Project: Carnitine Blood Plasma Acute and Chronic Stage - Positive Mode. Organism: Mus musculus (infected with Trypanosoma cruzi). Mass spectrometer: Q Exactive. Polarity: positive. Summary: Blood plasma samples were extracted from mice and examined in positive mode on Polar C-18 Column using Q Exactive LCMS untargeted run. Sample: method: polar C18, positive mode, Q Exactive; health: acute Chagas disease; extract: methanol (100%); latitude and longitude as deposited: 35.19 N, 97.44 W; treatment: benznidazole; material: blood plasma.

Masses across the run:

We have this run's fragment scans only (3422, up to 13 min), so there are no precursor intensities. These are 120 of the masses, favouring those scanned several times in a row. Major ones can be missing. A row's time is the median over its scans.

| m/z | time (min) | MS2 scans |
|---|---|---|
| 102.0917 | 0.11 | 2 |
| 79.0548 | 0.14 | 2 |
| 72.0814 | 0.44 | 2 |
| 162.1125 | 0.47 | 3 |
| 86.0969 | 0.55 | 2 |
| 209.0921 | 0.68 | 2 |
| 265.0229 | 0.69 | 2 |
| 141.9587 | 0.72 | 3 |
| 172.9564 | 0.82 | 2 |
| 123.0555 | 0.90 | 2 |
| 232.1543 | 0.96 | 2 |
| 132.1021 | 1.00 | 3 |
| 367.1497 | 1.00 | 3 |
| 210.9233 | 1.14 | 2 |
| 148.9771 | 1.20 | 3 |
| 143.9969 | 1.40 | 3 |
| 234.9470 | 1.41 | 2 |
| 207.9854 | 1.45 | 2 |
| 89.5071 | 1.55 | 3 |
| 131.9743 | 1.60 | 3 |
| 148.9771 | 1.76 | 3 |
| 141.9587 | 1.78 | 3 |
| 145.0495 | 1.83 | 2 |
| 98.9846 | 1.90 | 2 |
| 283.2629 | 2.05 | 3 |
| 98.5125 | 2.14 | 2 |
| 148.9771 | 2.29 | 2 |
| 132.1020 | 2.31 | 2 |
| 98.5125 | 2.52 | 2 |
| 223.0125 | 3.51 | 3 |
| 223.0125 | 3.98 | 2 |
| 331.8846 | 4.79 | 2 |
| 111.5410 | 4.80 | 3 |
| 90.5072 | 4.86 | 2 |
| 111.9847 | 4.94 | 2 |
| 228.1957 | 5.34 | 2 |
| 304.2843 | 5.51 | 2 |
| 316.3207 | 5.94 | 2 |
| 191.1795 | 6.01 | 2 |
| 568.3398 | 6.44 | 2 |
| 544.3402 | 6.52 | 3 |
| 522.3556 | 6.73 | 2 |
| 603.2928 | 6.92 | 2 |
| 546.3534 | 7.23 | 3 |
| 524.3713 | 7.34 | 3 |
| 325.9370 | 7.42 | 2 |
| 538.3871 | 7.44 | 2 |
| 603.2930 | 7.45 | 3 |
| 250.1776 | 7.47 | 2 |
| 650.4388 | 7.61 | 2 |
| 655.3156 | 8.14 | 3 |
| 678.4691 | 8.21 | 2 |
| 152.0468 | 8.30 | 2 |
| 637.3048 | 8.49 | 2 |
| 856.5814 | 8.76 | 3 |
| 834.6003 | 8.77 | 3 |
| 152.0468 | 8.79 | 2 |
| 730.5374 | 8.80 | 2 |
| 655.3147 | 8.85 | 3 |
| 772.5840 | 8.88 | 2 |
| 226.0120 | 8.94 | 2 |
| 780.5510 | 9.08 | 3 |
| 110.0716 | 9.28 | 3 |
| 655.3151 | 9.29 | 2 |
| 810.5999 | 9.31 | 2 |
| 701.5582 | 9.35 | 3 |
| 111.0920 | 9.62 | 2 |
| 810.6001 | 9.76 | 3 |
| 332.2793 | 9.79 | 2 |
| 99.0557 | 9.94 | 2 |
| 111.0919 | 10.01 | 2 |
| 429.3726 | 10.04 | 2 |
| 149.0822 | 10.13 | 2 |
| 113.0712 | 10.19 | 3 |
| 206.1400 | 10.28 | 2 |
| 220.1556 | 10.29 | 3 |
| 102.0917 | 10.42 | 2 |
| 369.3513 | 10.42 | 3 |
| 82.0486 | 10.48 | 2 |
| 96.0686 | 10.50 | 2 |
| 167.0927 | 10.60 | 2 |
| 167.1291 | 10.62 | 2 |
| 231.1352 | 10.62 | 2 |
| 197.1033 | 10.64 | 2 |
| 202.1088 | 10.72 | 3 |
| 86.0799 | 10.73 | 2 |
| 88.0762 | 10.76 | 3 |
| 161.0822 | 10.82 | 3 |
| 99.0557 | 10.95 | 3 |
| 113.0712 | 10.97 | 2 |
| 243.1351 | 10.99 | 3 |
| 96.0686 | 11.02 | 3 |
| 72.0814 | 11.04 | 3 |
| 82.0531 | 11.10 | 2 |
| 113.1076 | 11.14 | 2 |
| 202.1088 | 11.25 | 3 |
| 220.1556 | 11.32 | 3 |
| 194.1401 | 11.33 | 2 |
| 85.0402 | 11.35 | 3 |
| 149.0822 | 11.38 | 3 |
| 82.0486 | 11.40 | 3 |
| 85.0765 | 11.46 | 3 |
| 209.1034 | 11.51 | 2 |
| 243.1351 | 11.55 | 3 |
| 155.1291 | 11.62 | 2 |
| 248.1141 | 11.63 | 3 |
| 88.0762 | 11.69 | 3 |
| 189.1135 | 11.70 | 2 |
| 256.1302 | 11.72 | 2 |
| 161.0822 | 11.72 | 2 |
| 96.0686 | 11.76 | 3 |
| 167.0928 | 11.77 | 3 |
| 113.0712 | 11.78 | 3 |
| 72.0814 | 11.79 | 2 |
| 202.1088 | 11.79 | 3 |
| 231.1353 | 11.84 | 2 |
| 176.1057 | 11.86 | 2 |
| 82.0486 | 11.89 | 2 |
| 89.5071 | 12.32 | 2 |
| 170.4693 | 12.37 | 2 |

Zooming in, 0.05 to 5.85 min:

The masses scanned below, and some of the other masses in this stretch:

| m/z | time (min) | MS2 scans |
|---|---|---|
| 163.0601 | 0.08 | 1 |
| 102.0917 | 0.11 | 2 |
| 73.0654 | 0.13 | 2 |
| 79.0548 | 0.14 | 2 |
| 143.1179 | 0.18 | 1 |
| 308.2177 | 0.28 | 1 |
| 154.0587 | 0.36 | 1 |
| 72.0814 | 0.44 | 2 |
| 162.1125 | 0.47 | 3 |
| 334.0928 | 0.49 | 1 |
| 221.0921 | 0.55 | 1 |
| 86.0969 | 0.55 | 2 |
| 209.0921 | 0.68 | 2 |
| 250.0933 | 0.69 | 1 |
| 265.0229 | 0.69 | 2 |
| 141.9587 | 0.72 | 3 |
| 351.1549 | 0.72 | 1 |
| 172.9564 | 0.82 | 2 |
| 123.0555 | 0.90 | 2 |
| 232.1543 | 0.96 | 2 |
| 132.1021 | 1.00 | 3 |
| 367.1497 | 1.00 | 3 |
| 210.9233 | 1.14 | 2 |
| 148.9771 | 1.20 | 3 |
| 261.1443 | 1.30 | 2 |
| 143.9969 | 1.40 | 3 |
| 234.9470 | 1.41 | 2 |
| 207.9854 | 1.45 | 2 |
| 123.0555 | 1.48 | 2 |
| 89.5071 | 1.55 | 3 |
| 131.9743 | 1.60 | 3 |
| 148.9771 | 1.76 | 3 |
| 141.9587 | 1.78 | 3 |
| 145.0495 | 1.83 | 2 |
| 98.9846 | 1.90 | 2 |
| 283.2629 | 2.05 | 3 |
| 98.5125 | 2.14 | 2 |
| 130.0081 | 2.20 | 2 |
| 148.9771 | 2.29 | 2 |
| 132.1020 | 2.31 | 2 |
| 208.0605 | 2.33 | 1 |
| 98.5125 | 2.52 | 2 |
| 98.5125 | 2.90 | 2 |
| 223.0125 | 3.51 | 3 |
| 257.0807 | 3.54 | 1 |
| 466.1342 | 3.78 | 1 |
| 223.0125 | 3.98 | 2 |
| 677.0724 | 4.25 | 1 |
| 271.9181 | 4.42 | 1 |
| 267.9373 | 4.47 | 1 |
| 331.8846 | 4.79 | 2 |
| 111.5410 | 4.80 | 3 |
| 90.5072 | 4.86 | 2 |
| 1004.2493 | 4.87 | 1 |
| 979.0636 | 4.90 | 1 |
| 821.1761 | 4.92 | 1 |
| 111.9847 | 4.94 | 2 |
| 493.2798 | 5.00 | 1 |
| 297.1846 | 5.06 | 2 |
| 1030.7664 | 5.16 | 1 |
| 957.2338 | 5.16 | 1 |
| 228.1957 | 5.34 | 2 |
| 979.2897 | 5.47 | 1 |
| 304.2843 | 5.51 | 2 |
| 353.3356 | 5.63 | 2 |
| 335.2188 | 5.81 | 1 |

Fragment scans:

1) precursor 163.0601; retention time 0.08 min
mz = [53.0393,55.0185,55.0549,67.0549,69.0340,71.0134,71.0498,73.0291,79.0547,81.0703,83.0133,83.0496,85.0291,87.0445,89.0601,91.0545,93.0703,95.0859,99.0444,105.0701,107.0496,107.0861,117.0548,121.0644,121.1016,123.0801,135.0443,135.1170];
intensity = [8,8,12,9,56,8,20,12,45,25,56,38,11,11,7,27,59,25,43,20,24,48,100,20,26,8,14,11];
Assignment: Composition C6H11O5+; not identified further. Estimated probability 1.00.
Peak formulas, by exact mass: 53.0393: C4H5+ (C2H6O5 lost); 55.0185: C3H3O+ (C3H8O4 lost); 55.0549: C4H7+ (C2H4O5 lost); 67.0549: C5H7+ (CH4O5 lost); 69.0340: C4H5O+ (C2H6O4 lost); 71.0134: C3H3O2+ (C3H8O3 lost); 71.0498: C4H7O+ (C2H4O4 lost); 73.0291: C3H5O2+ (C3H6O3 lost); 83.0133: C4H3O2+; 83.0496: C5H7O+ (CH4O4 lost); 85.0291: C4H5O2+ (C2H6O3 lost); 87.0445: C4H7O2+ (C2H4O3 lost); 89.0601: C4H9O2+ (C2H2O3 lost); 99.0444: C5H7O2+ (CH2O2 + H2O lost); 117.0548: C5H9O3+ (CH2O2 lost)

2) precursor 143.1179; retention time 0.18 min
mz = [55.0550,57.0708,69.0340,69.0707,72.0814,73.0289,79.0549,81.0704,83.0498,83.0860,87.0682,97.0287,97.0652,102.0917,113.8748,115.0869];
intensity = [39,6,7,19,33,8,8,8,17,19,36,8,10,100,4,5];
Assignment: Ion formula probably C7H15N2O+. Estimated probability 0.90.
Peak formulas, by exact mass: 55.0550: C4H7+ (C3H8N2O lost); 57.0708: C4H9+ (C3H6N2O lost); 69.0340: C4H5O+ (C3H10N2 lost); 69.0707: C5H9+ (C2H6N2O lost); 72.0814: C4H10N+ (C3H5NO lost); 79.0549: C6H7+; 81.0704: C6H9+ (CH6N2O lost); 83.0498: C5H7O+ (C2H8N2 lost); 83.0860: C6H11+ (CH4N2O lost); 97.0652: C6H9O+ (CH6N2 lost); 102.0917: C5H12NO+ (C2H3N lost); 115.0869: C5H11N2O+ (C2H4 lost)

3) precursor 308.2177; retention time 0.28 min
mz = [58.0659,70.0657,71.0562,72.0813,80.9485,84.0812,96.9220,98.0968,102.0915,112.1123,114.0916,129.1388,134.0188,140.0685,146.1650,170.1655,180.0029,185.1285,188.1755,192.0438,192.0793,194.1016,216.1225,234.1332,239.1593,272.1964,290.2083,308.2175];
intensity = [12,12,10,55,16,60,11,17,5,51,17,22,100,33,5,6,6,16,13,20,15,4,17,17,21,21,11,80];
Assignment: Ion C13H30N3O5+, likely [M+H]+ of C13H29N3O5; structure open. A better scan would help confirm this. Estimated probability 0.86.
Peak formulas, by exact mass: 58.0659: C3H8N+; 70.0657: C4H8N+; 72.0813: C4H10N+; 84.0812: C5H10N+; 98.0968: C6H12N+; 102.0915: C5H12NO+; 112.1123: C7H14N+ (C6H16N2O5 lost); 114.0916: C6H12NO+ (C7H18N2O4 lost); 129.1388: C7H17N2+ (C6H13NO5 lost); 146.1650: C7H20N3+ (C6H10O5 lost); 170.1655: C9H20N3+ (C4H10O5 lost); 188.1755: C9H22N3O+ (C4H8O4 lost); 272.1964: C13H26N3O3+ (2 H2O lost); 290.2083: C13H28N3O4+ (H2O lost); 308.2175: precursor

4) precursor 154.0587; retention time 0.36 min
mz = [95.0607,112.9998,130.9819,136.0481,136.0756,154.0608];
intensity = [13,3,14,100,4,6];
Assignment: Composition C4H9N3NaO2+; not identified further. Estimated probability 0.94. Class: Carboxylic acids and derivatives.
Peak formulas, by exact mass: 136.0481: C4H7N3NaO+ (H2O lost); 154.0608: precursor
Possible structures for C4H9N3O2 [M+Na]+ (probability): Creatine, CN(CC(=O)O)C(=N)N (0.40); 2-carbamimidamidopropanoic acid, CC(NC(=N)N)C(=O)O (0.07); none of these (0.53)

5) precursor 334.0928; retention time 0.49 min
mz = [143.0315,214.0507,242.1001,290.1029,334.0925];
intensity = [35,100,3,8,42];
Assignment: Ion C11H21NNaO7S+, likely [M+Na]+ of C11H21NO7S; structure open. Estimated probability 0.94. Class: Carboxylic acids and derivatives.
Peak formulas, by exact mass: 143.0315: C4H8NaO4+ (C7H13NO3S lost); 214.0507: C7H13NNaO3S+ (C4H8O4 lost); 290.1029: C10H21NNaO5S+ (CO2 lost); 334.0925: precursor
Possible structures for C11H21NO7S [M+Na]+ (probability): CSCCC(NC(C=O)C(O)C(O)C(O)CO)C(=O)O (in silico) (0.12); none of these (0.88)

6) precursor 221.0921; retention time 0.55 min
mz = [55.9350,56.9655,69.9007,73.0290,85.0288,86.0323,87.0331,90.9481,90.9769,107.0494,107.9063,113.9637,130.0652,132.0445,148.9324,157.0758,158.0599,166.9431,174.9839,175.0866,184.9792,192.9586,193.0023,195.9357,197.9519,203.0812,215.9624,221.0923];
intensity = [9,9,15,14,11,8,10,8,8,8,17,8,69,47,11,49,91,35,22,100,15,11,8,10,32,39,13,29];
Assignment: Ion C11H13N2O3+, likely [M+H]+ of C11H12N2O3; structure open. Estimated probability 0.96.
Peak formulas, by exact mass: 73.0290: C3H5O2+ (C8H8N2O lost); 85.0288: C4H5O2+ (C7H8N2O lost); 107.0494: C7H7O+ (C4H6N2O2 lost); 130.0652: C9H8N+ (C2H5NO3 lost); 132.0445: C8H6NO+ (C3H7NO2 lost); 157.0758: C10H9N2+ (CH2O2 + H2O lost); 158.0599: C10H8NO+ (CH5NO2 lost); 175.0866: C10H11N2O+ (CH2O2 lost); 203.0812: C11H11N2O2+ (H2O lost); 221.0923: precursor
Possible structures for C11H12N2O3 [M+H]+ (probability): Oxindolylalanine, NC(CC1C(=O)Nc2ccccc21)C(=O)O (0.35); 2-amino-3-(3-hydroxyindol-3-yl)propanoic acid, NC(CC1(O)C=Nc2ccccc21)C(=O)O (0.06); O=CC1CC2(O)c3ccccc3NC2(O)N1 (0.06); O=C(O)C1CC2c3ccccc3NOC2N1 (0.03); none of these (0.50)

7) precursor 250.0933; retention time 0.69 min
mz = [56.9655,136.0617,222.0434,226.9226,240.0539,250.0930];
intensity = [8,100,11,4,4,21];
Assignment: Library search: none. No formula scored well.

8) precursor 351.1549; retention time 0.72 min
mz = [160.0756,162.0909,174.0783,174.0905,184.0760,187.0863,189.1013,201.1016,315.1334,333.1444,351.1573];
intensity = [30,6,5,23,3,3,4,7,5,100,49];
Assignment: Ion formula probably C17H23N2O6+. Estimated probability 0.56.
Peak formulas, by exact mass: 160.0756: C10H10NO+ (C7H13NO5 lost); 162.0909: C10H12NO+ (C7H11NO5 lost); 315.1334: C17H19N2O4+ (2 H2O lost); 333.1444: C17H21N2O5+ (H2O lost); 351.1573: precursor

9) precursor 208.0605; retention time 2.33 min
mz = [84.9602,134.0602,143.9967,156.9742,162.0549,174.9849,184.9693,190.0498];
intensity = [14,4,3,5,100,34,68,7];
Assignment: Ion C10H10NO4+, likely [M+H]+ of C10H9NO4; structure open. Some main peaks are unassigned, so the spectrum may be mixed.

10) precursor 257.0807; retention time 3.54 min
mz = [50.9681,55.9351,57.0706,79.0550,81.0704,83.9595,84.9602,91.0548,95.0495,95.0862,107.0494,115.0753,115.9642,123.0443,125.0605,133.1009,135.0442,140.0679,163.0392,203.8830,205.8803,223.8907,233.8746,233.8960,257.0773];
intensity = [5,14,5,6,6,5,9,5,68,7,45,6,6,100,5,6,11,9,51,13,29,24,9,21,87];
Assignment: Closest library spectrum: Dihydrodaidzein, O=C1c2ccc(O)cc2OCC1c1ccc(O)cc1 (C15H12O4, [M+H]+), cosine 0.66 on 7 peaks; too weak to name it. Candidate ion formulas, none certain: C15H13O4+ 0.80. Top candidate: [M+H]+ of C15H12O4. Under C15H13O4+: fragments: 163.0392 C9H7O3+, 135.0442 C8H7O2+, 125.0605 C7H9O2+, 123.0443 C7H7O2+, 107.0494 C7H7O+, 95.0495 C6H7O+, 91.0548 C7H7+, 79.0550 C6H7+.

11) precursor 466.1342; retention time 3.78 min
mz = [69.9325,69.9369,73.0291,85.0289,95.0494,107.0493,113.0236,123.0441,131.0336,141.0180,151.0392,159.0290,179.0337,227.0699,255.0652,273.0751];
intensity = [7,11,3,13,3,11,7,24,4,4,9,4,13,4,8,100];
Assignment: Ion C21H24NO11+, likely [M+NH4]+ of C21H20O11; structure open.

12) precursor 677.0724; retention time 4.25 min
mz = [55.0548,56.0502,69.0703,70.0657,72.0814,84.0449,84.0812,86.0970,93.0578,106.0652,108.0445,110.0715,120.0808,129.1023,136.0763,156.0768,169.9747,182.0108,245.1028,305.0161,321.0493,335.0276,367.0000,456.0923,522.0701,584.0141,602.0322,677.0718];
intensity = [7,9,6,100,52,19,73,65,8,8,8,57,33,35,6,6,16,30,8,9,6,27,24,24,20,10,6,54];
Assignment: Ion formula probably C29H28Cl3N6O3S2+. Estimated probability 0.52.
Peak formulas, by exact mass: 55.0548: C4H7+; 56.0502: C3H6N+; 69.0703: C5H9+; 70.0657: C4H8N+; 72.0814: C4H10N+; 84.0449: C4H6NO+; 84.0812: C5H10N+; 86.0970: C5H12N+; 106.0652: C7H8N+; 108.0445: C6H6NO+; 110.0715: C5H8N3+; 120.0808: C8H10N+; 129.1023: C6H13N2O+; 136.0763: C8H10NO+; 156.0768: C6H10N3O2+; 245.1028: C12H21OS2+; 602.0322: C28H23Cl3N3O2S2+ (CH5N3O lost); 677.0718: precursor

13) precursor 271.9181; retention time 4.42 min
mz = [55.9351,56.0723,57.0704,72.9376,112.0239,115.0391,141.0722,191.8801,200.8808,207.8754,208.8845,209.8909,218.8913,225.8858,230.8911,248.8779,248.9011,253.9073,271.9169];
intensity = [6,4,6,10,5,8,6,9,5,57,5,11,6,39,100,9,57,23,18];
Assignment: Reads as inorganic or metal-containing ion. Estimated probability 0.80.

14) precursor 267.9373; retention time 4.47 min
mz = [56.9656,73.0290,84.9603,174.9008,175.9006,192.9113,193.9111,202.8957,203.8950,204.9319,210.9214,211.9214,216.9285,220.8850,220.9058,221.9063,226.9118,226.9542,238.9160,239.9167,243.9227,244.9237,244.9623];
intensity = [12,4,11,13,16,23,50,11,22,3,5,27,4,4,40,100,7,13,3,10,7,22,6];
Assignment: Reads as inorganic or metal-containing ion. Estimated probability 0.65.

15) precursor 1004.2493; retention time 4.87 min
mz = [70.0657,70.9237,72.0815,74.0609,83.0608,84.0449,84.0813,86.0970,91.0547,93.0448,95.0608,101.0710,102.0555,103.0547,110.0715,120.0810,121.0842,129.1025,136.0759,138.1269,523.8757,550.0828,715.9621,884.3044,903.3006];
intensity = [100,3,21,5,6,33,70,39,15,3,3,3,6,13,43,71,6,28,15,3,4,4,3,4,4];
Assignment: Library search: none. No formula scored well. Fragments with one fitting formula: 136.0759 C8H10NO+, 129.1025 C6H13N2O+, 120.0810 C8H10N+, 110.0715 C5H8N3+, 103.0547 C8H7+, 102.0555 C4H8NO2+, 91.0547 C7H7+, 86.0970 C5H12N+, 84.0813 C5H10N+, 84.0449 C4H6NO+, 83.0608 C4H7N2+, 72.0815 C4H10N+, 70.0657 C4H8N+.

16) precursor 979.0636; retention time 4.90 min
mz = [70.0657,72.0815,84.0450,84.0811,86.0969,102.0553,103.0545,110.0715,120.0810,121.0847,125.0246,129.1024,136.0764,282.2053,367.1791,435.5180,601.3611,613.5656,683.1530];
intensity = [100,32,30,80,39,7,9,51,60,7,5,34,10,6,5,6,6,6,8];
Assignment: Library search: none. No formula scored well. Fragments with one fitting formula: 136.0764 C8H10NO+, 129.1024 C6H13N2O+, 120.0810 C8H10N+, 110.0715 C5H8N3+, 103.0545 C8H7+, 102.0553 C4H8NO2+, 86.0969 C5H12N+, 84.0811 C5H10N+, 84.0450 C4H6NO+, 72.0815 C4H10N+, 70.0657 C4H8N+.

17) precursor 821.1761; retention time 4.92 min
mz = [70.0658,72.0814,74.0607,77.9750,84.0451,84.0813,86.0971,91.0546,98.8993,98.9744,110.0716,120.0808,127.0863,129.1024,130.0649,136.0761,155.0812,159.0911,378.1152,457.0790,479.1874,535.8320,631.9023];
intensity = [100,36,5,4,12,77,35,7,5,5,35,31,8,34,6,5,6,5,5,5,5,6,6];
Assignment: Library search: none. No formula scored well. Fragments with one fitting formula: 136.0761 C8H10NO+, 130.0649 C9H8N+, 129.1024 C6H13N2O+, 120.0808 C8H10N+, 110.0716 C5H8N3+, 91.0546 C7H7+, 86.0971 C5H12N+, 84.0813 C5H10N+, 84.0451 C4H6NO+, 72.0814 C4H10N+, 70.0658 C4H8N+.

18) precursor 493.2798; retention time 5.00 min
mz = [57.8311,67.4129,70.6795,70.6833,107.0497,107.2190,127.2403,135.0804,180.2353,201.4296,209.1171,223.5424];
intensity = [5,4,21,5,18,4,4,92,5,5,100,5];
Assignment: Composition C27H41O8+; not identified further. Estimated probability 1.00.
Peak formulas, by exact mass: 107.0497: C7H7O+; 135.0804: C9H11O+; 209.1171: C12H17O3+

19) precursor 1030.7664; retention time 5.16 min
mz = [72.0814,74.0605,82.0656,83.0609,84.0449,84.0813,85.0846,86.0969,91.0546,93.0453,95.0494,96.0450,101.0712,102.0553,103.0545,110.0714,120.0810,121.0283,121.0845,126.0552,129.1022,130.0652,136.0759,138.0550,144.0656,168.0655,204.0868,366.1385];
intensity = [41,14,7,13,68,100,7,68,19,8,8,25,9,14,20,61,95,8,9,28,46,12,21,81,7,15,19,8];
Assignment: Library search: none. No formula scored well. Fragments with one fitting formula: 144.0656 C6H10NO3+, 136.0759 C8H10NO+, 130.0652 C9H8N+, 126.0552 C6H8NO2+, 120.0810 C8H10N+, 110.0714 C5H8N3+, 103.0545 C8H7+, 102.0553 C4H8NO2+, 101.0712 C4H9N2O+, 96.0450 C5H6NO+, 95.0494 C6H7O+, 93.0453 C5H5N2+, 91.0546 C7H7+, 86.0969 C5H12N+, 84.0813 C5H10N+, 84.0449 C4H6NO+, 83.0609 C4H7N2+, 82.0656 C5H8N+, 74.0605 C3H8NO+, 72.0814 C4H10N+.

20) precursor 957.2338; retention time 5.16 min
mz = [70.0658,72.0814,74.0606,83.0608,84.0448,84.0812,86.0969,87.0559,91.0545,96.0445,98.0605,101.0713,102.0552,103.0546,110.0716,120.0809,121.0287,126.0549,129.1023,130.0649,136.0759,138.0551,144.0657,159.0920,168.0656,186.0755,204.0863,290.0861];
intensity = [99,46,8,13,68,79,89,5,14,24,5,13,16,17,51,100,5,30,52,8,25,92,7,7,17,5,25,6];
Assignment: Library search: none. No formula scored well. Fragments with one fitting formula: 159.0920 C10H11N2+, 144.0657 C6H10NO3+, 138.0551 C7H8NO2+, 136.0759 C8H10NO+, 130.0649 C9H8N+, 120.0809 C8H10N+, 110.0716 C5H8N3+, 103.0546 C8H7+, 102.0552 C4H8NO2+, 101.0713 C4H9N2O+, 98.0605 C5H8NO+, 96.0445 C5H6NO+, 91.0545 C7H7+, 86.0969 C5H12N+, 84.0812 C5H10N+, 84.0448 C4H6NO+, 83.0608 C4H7N2+, 74.0606 C3H8NO+, 72.0814 C4H10N+, 70.0658 C4H8N+.

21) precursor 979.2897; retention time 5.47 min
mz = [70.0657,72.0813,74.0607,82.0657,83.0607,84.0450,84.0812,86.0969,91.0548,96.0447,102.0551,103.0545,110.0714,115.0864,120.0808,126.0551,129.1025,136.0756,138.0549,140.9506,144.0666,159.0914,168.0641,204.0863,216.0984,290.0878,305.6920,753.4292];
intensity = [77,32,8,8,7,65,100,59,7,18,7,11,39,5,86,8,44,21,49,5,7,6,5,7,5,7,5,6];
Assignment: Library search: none. No formula scored well. Fragments with one fitting formula: 159.0914 C10H11N2+, 144.0666 C6H10NO3+, 129.1025 C6H13N2O+, 126.0551 C6H8NO2+, 120.0808 C8H10N+, 115.0864 C5H11N2O+, 110.0714 C5H8N3+, 103.0545 C8H7+, 102.0551 C4H8NO2+, 96.0447 C5H6NO+, 91.0548 C7H7+, 86.0969 C5H12N+, 84.0812 C5H10N+, 84.0450 C4H6NO+, 83.0607 C4H7N2+, 82.0657 C5H8N+, 74.0607 C3H8NO+, 72.0813 C4H10N+, 70.0657 C4H8N+.

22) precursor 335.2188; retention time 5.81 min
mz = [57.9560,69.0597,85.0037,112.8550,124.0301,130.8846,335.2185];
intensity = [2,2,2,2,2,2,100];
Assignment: Composition C18H32NaO4+; not identified further. Another ion of the same compound would help confirm this.

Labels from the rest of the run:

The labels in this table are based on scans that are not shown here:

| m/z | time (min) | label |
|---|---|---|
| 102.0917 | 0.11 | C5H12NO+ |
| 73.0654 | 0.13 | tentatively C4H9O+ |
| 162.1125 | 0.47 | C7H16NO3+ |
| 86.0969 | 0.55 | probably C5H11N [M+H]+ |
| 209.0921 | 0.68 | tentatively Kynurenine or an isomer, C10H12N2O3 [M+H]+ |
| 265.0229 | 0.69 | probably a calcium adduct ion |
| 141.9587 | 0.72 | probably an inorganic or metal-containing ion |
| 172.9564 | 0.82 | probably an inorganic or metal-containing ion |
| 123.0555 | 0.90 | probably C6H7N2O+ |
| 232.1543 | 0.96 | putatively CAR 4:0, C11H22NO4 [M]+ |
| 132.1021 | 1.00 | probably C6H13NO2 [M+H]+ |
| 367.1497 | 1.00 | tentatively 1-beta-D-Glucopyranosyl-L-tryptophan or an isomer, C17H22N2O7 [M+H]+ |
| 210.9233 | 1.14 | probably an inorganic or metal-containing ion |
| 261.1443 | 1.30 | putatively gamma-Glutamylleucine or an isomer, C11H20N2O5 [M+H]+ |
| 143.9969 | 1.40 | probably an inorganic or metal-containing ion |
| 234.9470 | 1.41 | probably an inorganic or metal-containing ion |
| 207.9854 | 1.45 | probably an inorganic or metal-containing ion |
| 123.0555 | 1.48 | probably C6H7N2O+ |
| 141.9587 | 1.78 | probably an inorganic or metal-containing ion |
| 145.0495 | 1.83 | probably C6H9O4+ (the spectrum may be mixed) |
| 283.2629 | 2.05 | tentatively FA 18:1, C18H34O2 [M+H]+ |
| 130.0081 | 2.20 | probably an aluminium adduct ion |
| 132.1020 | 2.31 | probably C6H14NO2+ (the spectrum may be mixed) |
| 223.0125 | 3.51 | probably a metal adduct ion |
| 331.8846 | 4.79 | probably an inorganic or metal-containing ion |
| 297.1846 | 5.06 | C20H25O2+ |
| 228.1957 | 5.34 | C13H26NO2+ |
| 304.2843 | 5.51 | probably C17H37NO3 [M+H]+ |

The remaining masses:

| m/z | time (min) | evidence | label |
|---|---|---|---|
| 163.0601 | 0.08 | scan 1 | C6H11O5+ |
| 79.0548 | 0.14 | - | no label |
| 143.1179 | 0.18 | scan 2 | tentatively C7H15N2O+ |
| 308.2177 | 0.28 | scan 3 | probably C13H29N3O5 [M+H]+ |
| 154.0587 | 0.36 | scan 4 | C4H9N3NaO2+ |
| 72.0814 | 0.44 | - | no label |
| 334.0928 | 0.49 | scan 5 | probably C11H21NO7S [M+Na]+ |
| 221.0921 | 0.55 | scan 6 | probably C11H12N2O3 [M+H]+ |
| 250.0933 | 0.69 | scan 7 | no label |
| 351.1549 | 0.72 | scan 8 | tentatively C17H23N2O6+ |
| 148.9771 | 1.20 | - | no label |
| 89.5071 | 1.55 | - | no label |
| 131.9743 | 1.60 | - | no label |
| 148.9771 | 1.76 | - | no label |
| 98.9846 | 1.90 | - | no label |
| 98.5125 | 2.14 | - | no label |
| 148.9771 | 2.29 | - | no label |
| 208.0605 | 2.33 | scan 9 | probably C10H9NO4 [M+H]+ (the spectrum may be mixed) |
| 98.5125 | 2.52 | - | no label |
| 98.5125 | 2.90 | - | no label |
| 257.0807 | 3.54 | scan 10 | no label |
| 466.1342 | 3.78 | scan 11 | probably C21H20O11 [M+NH4]+ |
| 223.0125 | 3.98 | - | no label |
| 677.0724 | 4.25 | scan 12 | tentatively C29H28Cl3N6O3S2+ |
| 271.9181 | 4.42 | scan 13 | probably an inorganic or metal-containing ion |
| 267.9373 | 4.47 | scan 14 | probably an inorganic or metal-containing ion |
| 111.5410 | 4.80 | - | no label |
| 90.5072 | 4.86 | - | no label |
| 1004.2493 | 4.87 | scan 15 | no label |
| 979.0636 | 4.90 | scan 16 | no label |
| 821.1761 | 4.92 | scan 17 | no label |
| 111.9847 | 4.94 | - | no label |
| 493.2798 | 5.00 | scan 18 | C27H41O8+ |
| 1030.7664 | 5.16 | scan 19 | no label |
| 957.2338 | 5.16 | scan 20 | no label |
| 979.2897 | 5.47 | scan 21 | no label |
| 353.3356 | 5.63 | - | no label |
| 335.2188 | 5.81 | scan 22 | probably C18H32NaO4+ |